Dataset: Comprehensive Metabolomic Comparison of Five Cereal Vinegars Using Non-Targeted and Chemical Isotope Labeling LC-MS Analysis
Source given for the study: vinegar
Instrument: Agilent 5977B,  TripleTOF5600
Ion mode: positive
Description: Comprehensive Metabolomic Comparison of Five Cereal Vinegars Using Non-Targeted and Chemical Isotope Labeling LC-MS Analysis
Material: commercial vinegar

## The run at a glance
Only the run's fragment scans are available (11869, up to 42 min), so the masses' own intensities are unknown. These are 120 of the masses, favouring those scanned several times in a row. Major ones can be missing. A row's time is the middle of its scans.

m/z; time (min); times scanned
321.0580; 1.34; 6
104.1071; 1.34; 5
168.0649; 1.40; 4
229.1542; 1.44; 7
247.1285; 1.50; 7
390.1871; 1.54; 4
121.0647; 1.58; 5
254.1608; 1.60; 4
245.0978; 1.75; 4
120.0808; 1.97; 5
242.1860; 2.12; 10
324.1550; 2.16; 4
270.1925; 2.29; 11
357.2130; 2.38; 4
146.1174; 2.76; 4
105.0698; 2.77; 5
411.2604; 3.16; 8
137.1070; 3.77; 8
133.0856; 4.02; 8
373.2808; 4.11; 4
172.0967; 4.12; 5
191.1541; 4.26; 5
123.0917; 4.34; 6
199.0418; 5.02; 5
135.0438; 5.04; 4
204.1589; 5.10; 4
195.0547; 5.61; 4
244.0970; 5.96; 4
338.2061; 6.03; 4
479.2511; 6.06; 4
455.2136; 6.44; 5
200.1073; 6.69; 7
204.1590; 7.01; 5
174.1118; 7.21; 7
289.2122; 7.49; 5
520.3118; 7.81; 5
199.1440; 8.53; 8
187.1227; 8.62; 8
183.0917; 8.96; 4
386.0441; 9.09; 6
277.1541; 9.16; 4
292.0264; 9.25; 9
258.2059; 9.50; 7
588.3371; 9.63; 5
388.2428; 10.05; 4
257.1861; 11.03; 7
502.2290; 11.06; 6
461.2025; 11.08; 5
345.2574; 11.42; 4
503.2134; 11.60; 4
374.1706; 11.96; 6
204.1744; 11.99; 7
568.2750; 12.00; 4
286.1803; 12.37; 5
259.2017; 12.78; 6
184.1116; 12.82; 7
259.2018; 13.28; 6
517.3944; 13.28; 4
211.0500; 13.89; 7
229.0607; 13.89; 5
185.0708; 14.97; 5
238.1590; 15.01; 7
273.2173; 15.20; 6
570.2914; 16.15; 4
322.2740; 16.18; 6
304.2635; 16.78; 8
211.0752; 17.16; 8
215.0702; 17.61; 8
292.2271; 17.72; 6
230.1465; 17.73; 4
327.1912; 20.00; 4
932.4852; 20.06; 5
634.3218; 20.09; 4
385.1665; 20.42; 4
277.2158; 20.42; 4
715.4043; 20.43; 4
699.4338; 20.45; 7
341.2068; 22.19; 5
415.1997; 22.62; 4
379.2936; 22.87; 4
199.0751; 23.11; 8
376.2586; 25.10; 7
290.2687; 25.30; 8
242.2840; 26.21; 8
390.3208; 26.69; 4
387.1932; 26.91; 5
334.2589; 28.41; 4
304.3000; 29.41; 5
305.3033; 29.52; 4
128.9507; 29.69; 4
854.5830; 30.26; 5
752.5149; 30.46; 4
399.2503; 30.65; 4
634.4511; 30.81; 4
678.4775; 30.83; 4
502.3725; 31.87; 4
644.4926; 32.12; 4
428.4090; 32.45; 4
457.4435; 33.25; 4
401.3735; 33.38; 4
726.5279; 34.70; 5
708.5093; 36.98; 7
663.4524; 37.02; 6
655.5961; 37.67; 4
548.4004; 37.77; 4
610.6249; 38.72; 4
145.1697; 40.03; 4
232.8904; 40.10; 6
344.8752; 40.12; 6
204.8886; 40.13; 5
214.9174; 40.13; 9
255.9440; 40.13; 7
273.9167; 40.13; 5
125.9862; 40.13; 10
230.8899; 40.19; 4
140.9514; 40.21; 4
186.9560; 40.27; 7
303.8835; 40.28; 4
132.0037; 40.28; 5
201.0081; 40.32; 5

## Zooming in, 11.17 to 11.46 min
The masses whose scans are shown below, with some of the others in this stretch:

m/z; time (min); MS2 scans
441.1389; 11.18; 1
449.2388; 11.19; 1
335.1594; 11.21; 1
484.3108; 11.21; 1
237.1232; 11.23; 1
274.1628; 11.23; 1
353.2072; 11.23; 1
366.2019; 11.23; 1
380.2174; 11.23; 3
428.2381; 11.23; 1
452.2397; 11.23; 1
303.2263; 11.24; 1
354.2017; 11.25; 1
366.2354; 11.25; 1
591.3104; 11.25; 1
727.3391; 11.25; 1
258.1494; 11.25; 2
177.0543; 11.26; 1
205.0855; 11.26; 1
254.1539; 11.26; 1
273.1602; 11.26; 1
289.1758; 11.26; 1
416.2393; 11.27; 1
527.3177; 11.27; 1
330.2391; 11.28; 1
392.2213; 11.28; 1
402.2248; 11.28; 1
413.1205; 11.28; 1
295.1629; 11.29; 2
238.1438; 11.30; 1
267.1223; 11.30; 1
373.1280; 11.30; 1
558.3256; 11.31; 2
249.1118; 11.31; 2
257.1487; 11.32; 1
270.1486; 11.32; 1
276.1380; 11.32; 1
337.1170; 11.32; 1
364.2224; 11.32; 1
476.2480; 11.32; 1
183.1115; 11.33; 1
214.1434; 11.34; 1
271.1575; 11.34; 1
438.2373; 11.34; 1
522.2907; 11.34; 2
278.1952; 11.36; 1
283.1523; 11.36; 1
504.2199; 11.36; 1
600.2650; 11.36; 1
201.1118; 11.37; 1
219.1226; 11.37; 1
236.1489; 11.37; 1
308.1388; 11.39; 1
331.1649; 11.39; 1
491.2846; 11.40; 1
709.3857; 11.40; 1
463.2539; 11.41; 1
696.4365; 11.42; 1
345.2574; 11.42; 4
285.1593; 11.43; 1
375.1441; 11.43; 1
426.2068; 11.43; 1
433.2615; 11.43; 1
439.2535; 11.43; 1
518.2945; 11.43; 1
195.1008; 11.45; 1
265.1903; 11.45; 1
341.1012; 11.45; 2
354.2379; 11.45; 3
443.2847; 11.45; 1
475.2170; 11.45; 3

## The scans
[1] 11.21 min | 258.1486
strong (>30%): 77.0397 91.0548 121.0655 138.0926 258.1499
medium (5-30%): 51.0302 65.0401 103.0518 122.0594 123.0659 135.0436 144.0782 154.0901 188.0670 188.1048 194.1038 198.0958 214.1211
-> Ion formula C16H20NO2+; adduct and structure open. Estimated probability 0.94.
Assigned peaks:
  m/z 77.0397 C6H5+ loss of C10H15NO2
  m/z 91.0548 C7H7+ loss of C9H13NO2
  m/z 121.0655 C8H9O+ loss of C8H11NO
  m/z 122.0594 C7H8NO+ loss of C9H12O
  m/z 135.0436 C8H7O2+ loss of C8H13N
  m/z 138.0926 C8H12NO+ loss of C8H8O
  m/z 214.1211 C14H16NO+ loss of C2H4O
  m/z 258.1499 C16H20NO2+ precursor

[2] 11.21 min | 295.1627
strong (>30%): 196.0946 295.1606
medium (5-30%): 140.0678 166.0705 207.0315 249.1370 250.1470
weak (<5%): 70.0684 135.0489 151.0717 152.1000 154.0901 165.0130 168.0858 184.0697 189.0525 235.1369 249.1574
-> Best ion formula, uncertain: C13H24N2NaO4+. Estimated probability 0.73.
Assigned peaks:
  m/z 140.0678 C5H11NNaO2+ loss of C8H13NO2
  m/z 151.0717 C4H11N2O4+ loss of C9H13Na
  m/z 196.0946 C8H15NNaO3+ loss of C5H9NO
  m/z 249.1574 C12H22N2NaO2+ loss of CH2O2
  m/z 295.1606 C13H24N2NaO4+ precursor

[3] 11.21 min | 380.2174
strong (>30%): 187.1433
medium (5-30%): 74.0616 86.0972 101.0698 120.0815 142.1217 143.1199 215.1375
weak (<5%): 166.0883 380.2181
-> [M+H]+ of C19H29N3O5; a weak lead is Thr-Ile-Phe, CCC(C)C(NC(=O)C(N)C(C)O)C(=O)NC(Cc1ccccc1)C(=O)O or something close to it. Estimated probability 0.53. Class: Polypeptides.
Assigned peaks:
  m/z 86.0972 C5H12N+
  m/z 101.0698 C4H9N2O+
  m/z 120.0815 C8H10N+
  m/z 142.1217 C8H16NO+
  m/z 187.1433 C9H19N2O2+ loss of C10H11NO3
  m/z 215.1375 C10H19N2O3+ loss of C9H11NO2
  m/z 380.2181 C19H30N3O5+ precursor
Possible structures for C19H29N3O5 [M+H]+ (probability):
  0.43 Thr-Ile-Phe, CCC(C)C(NC(=O)C(N)C(C)O)C(=O)NC(Cc1ccccc1)C(=O)O
  0.07 Thr-Leu-Phe, CC(C)CC(NC(=O)C(N)C(C)O)C(=O)NC(Cc1ccccc1)C(=O)O
  0.50 not listed

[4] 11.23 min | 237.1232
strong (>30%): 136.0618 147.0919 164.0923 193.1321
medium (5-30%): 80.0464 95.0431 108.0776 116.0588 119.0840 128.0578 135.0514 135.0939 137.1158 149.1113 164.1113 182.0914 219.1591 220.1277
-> Best ion formula, uncertain: C12H17N2O3+.

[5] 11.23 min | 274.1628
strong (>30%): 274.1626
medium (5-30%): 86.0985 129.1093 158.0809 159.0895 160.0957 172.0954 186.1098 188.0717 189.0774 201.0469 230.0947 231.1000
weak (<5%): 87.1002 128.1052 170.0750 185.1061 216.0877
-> Best ion formula, uncertain: C16H21N2O2+. What was isolated is the M+1 isotope of that ion.

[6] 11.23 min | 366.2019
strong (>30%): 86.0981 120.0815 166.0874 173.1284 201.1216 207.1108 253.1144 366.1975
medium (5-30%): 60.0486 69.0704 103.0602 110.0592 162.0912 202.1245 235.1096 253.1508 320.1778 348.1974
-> By mass alone: 120.0815 C8H10N+, 69.0704 C5H9+. Commonly read as 120.0815 (phenylalanine immonium), though other structures fit.

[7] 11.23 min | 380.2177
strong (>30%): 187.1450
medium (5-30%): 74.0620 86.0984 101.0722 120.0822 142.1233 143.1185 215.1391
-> [M+H]+ of C19H29N3O5; a weak lead is Thr-Ile-Phe, CCC(C)C(NC(=O)C(N)C(C)O)C(=O)NC(Cc1ccccc1)C(=O)O or something close to it. Estimated probability 0.53. Class: Polypeptides.
Assigned peaks:
  m/z 101.0722 C4H9N2O+
  m/z 120.0822 C8H10N+
  m/z 142.1233 C8H16NO+
  m/z 143.1185 C7H15N2O+
  m/z 187.1450 C9H19N2O2+ loss of C10H11NO3
  m/z 215.1391 C10H19N2O3+ loss of C9H11NO2
Possible structures for C19H29N3O5 [M+H]+ (probability):
  0.43 Thr-Ile-Phe, CCC(C)C(NC(=O)C(N)C(C)O)C(=O)NC(Cc1ccccc1)C(=O)O
  0.07 Thr-Leu-Phe, CC(C)CC(NC(=O)C(N)C(C)O)C(=O)NC(Cc1ccccc1)C(=O)O
  0.50 not listed

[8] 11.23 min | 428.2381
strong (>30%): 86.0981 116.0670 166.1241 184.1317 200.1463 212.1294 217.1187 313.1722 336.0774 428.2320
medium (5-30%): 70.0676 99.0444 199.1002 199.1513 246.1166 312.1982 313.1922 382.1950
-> Likely formula C20H33N3O7 ([M+H]+, ion C20H34N3O7+).

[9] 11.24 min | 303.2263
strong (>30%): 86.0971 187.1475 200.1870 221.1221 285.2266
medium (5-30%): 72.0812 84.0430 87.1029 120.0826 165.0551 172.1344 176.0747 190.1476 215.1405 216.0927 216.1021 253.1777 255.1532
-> By mass alone: 86.0971 C5H12N+, 72.0812 C4H10N+. Commonly read as 86.0971 (leucine or isoleucine immonium), though other structures fit. Formula candidates: C15H31N2O4+ 0.18.

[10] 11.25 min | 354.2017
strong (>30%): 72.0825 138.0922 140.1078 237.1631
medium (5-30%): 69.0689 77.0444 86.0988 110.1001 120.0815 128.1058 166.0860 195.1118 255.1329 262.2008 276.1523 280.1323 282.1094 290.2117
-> By mass alone: 140.1078 C8H14NO+, 138.0922 C8H12NO+, 120.0815 C8H10N+, 69.0689 C5H9+. Commonly read as 120.0815 (phenylalanine immonium), though other structures fit.

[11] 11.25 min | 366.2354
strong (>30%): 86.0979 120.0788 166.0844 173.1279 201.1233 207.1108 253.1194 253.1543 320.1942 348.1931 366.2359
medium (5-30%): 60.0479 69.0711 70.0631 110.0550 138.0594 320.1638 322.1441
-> Likely formula C17H33N3O4 ([M+Na]+, ion C17H33N3NaO4+). Estimated probability 0.88. Class: Polypeptides. This ion alone may not settle the call.
Assigned peaks:
  m/z 69.0711 C5H9+
  m/z 120.0788 C6H11NNa+
  m/z 166.0844 C7H13NNaO2+
  m/z 173.1279 C8H17N2O2+ loss of C9H16NNaO2
  m/z 201.1233 C9H17N2O3+ loss of C8H16NNaO
  m/z 207.1108 C9H16N2NaO2+ loss of C8H17NO2
  m/z 320.1942 C15H27N3NaO3+ loss of C2H6O
  m/z 366.2359 C17H33N3NaO4+ precursor

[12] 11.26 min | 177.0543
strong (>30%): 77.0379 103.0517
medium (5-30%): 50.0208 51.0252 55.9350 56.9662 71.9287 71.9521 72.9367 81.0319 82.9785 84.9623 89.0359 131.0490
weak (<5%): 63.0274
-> Best ion formula, uncertain: C10H9O3+. May be an in-source fragment. Some main peaks are unassigned, so the spectrum may be mixed.

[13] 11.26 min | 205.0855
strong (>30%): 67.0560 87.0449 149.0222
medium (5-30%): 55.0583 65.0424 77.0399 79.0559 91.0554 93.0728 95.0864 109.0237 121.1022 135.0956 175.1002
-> Best ion formula, uncertain: C12H13O3+. Estimated probability 0.77.
Assigned peaks:
  m/z 77.0399 C6H5+ loss of C6H8O3
  m/z 87.0449 C4H7O2+ loss of C8H6O
  m/z 91.0554 C7H7+ loss of C5H6O3
  m/z 121.1022 C9H13+ loss of C3O3
  m/z 149.0222 C8H5O3+ loss of C4H8

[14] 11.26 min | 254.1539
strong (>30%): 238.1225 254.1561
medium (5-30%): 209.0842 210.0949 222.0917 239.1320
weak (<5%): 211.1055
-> Formula candidates: C17H20NO+ 0.93. The first would be C17H19NO as [M+H]+.

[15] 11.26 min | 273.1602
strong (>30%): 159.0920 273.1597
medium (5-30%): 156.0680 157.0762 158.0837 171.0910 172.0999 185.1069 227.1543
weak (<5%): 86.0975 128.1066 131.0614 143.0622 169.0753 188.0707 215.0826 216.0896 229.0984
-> Likely formula C16H20N2O2 ([M+H]+, ion C16H21N2O2+). Estimated probability 0.83.
Assigned peaks:
  m/z 86.0975 C5H12N+ loss of C11H9NO2
  m/z 128.1066 C7H14NO+ loss of C9H7NO
  m/z 131.0614 C8H7N2+ loss of C8H14O2
  m/z 157.0762 C10H9N2+ loss of C6H12O2
  m/z 159.0920 C10H11N2+ loss of C6H10O2
  m/z 169.0753 C11H9N2+ loss of C5H12O2
  m/z 171.0910 C11H11N2+ loss of C5H10O2
  m/z 185.1069 C12H13N2+ loss of C4H8O2
  m/z 188.0707 C11H10NO2+ loss of C5H11N
  m/z 215.0826 C12H11N2O2+ loss of C4H10
  m/z 227.1543 C15H19N2+ loss of CH2O2
  m/z 229.0984 C13H13N2O2+ loss of C3H8
  m/z 273.1597 C16H21N2O2+ precursor

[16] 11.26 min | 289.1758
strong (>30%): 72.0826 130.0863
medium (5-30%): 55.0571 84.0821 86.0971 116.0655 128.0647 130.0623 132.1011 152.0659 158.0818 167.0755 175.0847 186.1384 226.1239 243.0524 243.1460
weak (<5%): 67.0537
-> Mass differences fit C8H13NO5 to 86.0971. By mass alone: 86.0971 C5H12N+, 84.0821 C5H10N+. Commonly read as 86.0971 (leucine or isoleucine immonium), though other structures fit.

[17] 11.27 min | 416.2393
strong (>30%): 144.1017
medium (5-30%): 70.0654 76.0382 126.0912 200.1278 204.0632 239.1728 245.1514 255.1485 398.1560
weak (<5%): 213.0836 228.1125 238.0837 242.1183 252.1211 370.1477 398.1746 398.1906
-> By mass alone: 76.0382 C2H6NO2+, 70.0654 C4H8N+.

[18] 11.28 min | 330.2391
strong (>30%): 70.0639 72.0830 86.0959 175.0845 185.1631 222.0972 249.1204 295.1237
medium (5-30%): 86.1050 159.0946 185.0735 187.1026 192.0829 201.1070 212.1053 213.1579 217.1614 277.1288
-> By mass alone: 86.0959 C5H12N+, 70.0639 C4H8N+. Commonly read as 86.0959 (leucine or isoleucine immonium), 70.0639 (proline immonium), though other structures fit.

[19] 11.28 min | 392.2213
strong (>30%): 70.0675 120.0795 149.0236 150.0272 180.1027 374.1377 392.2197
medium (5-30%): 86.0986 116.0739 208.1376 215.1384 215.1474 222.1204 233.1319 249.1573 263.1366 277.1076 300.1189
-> Best ion formula, uncertain: C17H34N3O5S+. The call may need more than this one scan. Estimated probability 0.58.
Assigned peaks:
  m/z 149.0236 C8H5O3+
  m/z 180.1027 C10H14NO2+
  m/z 208.1376 C9H22NO2S+ loss of C8H12N2O3
  m/z 215.1384 C10H19N2O3+ loss of C7H15NO2S
  m/z 215.1474 C12H23OS+ loss of C5H11N3O4
  m/z 233.1319 C10H21N2O2S+ loss of C7H13NO3
  m/z 392.2197 C17H34N3O5S+ precursor

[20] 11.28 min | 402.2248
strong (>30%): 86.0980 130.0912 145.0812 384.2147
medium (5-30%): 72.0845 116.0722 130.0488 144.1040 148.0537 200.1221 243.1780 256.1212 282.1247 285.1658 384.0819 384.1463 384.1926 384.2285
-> Mass differences fit H2O to 384.2147.

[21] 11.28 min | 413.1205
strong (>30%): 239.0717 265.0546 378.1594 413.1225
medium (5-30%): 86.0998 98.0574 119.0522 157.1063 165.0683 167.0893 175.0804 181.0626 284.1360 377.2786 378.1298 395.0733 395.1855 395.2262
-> No annotation.

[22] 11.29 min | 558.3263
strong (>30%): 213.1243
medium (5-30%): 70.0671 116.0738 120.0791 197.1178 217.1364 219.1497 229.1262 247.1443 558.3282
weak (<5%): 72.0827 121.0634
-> Likely formula C29H43N5O6 ([M+H]+, ion C29H44N5O6+). Estimated probability 0.93. Class: Polypeptides.
Assigned peaks:
  m/z 197.1178 C11H17O3+
  m/z 213.1243 C10H17N2O3+
  m/z 219.1497 C13H19N2O+
  m/z 247.1443 C14H19N2O2+
  m/z 558.3282 C29H44N5O6+ precursor
Possible structures for C29H43N5O6 [M+H]+ (probability):
  0.16 CC(C)C(NC(=O)C(N)Cc1ccccc1)C(=O)NC(C(=O)N1CCCC1C(=O)N1CCCC1C(=O)O)C(C)C (in silico)
  0.84 not listed

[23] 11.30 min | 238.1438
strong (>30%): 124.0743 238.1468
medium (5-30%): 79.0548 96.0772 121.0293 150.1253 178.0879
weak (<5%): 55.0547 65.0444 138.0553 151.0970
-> By mass alone: 79.0548 C6H7+, 55.0547 C4H7+.

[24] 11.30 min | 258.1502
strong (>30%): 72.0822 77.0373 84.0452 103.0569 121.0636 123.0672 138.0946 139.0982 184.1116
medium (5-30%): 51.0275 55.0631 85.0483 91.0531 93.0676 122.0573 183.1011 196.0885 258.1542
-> Best ion formula, uncertain: C16H20NO2+. This scan alone may not settle the call.

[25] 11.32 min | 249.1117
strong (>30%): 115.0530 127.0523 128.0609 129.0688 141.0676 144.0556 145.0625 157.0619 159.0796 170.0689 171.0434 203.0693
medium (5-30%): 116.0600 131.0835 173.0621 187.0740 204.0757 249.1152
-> Ion formula C14H17O4+; adduct and structure open. This ion alone may not settle the call.

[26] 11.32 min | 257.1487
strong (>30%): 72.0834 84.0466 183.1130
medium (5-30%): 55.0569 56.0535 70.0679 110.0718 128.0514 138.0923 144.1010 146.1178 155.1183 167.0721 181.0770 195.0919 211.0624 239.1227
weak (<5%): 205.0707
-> Best ion formula, uncertain: C12H21N2O4+. The call may need more than this one scan. Some main peaks are unassigned, so the spectrum may be mixed.

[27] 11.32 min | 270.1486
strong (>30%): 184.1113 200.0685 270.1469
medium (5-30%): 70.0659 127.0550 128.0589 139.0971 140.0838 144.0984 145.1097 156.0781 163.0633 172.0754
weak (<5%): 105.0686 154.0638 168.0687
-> Likely formula C17H19NO2 ([M+H]+, ion C17H20NO2+).

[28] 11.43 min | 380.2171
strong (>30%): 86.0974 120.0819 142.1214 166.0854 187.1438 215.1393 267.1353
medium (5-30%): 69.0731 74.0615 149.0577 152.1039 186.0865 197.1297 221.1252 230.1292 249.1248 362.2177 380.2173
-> [M+H]+ of C19H29N3O5; a weak lead is Ile-Thr-Phe, CCC(C)C(N)C(=O)NC(C(=O)NC(Cc1ccccc1)C(=O)O)C(C)O or something close to it. Estimated probability 0.55. Class: Polypeptides.
Assigned peaks:
  m/z 86.0974 C5H12N+
  m/z 120.0819 C8H10N+
  m/z 152.1039 C4H14N3O3+
  m/z 166.0854 C9H12NO2+
  m/z 186.0865 C7H12N3O3+ loss of C12H18O2
  m/z 187.1438 C9H19N2O2+ loss of C10H11NO3
  m/z 197.1297 C10H17N2O2+ loss of C9H13NO3
  m/z 215.1393 C10H19N2O3+ loss of C9H11NO2
  m/z 230.1292 C13H16N3O+ loss of C6H14O4
  m/z 249.1248 C13H17N2O3+ loss of C6H13NO2
  m/z 267.1353 C13H19N2O4+ loss of C6H11NO
  m/z 380.2173 C19H30N3O5+ precursor

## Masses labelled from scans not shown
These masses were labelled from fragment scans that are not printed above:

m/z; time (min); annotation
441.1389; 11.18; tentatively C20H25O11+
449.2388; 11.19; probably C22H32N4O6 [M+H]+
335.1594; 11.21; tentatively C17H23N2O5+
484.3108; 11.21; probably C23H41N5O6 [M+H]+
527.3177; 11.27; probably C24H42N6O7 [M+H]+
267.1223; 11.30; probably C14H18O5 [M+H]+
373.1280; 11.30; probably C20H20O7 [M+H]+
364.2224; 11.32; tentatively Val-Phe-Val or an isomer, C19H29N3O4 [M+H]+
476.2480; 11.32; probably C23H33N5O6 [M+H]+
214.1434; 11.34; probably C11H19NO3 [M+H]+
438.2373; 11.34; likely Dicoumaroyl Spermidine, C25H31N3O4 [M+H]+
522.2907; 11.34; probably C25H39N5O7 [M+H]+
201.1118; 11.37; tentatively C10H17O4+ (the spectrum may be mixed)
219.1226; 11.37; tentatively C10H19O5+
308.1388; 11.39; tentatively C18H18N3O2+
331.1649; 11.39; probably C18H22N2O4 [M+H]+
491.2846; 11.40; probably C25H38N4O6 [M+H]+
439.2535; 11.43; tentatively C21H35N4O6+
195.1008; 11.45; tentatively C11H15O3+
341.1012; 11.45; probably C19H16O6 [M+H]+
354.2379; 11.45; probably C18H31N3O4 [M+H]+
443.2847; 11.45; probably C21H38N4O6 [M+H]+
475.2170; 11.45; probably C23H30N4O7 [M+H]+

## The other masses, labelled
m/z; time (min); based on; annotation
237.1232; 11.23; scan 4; tentatively C12H17N2O3+
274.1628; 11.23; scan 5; perhaps an isotope peak of C16H21N2O2+
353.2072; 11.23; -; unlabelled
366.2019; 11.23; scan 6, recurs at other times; unlabelled (perhaps background, or a peak's tail)
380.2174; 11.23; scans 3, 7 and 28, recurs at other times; tentatively Thr-Ile-Phe or an isomer, C19H29N3O5 [M+H]+ (perhaps background, or a peak's tail)
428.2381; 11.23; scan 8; probably C20H33N3O7 [M+H]+
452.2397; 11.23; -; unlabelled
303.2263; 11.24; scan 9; unlabelled
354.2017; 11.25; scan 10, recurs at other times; unlabelled (perhaps background, or a peak's tail)
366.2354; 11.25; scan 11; probably C17H33N3O4 [M+Na]+
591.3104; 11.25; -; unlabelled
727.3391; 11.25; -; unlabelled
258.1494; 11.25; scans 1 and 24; C16H20NO2+
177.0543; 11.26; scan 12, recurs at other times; tentatively C10H9O3+ (the spectrum may be mixed) (perhaps background, or a peak's tail)
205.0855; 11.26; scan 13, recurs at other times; tentatively C12H13O3+ (perhaps background, or a peak's tail)
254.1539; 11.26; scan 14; unlabelled
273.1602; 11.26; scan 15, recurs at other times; probably C16H20N2O2 [M+H]+ (perhaps background, or a peak's tail)
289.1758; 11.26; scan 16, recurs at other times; unlabelled (perhaps background, or a peak's tail)
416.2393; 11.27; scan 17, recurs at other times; unlabelled (perhaps background, or a peak's tail)
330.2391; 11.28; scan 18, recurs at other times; unlabelled (perhaps background, or a peak's tail)
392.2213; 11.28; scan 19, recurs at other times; tentatively C17H34N3O5S+ (perhaps background, or a peak's tail)
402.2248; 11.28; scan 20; unlabelled
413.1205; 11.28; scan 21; unlabelled
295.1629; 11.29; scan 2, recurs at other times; tentatively C13H24N2NaO4+ (perhaps background, or a peak's tail)
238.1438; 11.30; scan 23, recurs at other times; unlabelled (perhaps background, or a peak's tail)
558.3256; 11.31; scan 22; probably C29H43N5O6 [M+H]+
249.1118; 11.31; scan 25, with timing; probably [M+H-H2O]+ of the molecule that gives 267.1223 (C14H18O5)
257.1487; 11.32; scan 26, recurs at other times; tentatively C12H21N2O4+ (the spectrum may be mixed) (perhaps background, or a peak's tail)
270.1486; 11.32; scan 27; probably C17H19NO2 [M+H]+
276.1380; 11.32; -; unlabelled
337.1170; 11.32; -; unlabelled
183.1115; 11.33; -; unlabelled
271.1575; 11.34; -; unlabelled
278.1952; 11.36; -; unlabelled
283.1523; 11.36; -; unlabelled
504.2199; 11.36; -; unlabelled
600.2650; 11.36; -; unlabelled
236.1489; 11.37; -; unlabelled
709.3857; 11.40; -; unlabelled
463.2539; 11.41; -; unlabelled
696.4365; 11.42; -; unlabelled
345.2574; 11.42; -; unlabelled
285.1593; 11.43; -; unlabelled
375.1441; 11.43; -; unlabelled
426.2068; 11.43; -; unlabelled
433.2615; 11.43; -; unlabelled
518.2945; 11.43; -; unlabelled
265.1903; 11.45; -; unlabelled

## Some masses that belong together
- At 11.30 min, 2 masses probably come from one molecule, C14H18O5: 267.1223 [M+H]+ and 249.1118 [M+H-H2O]+.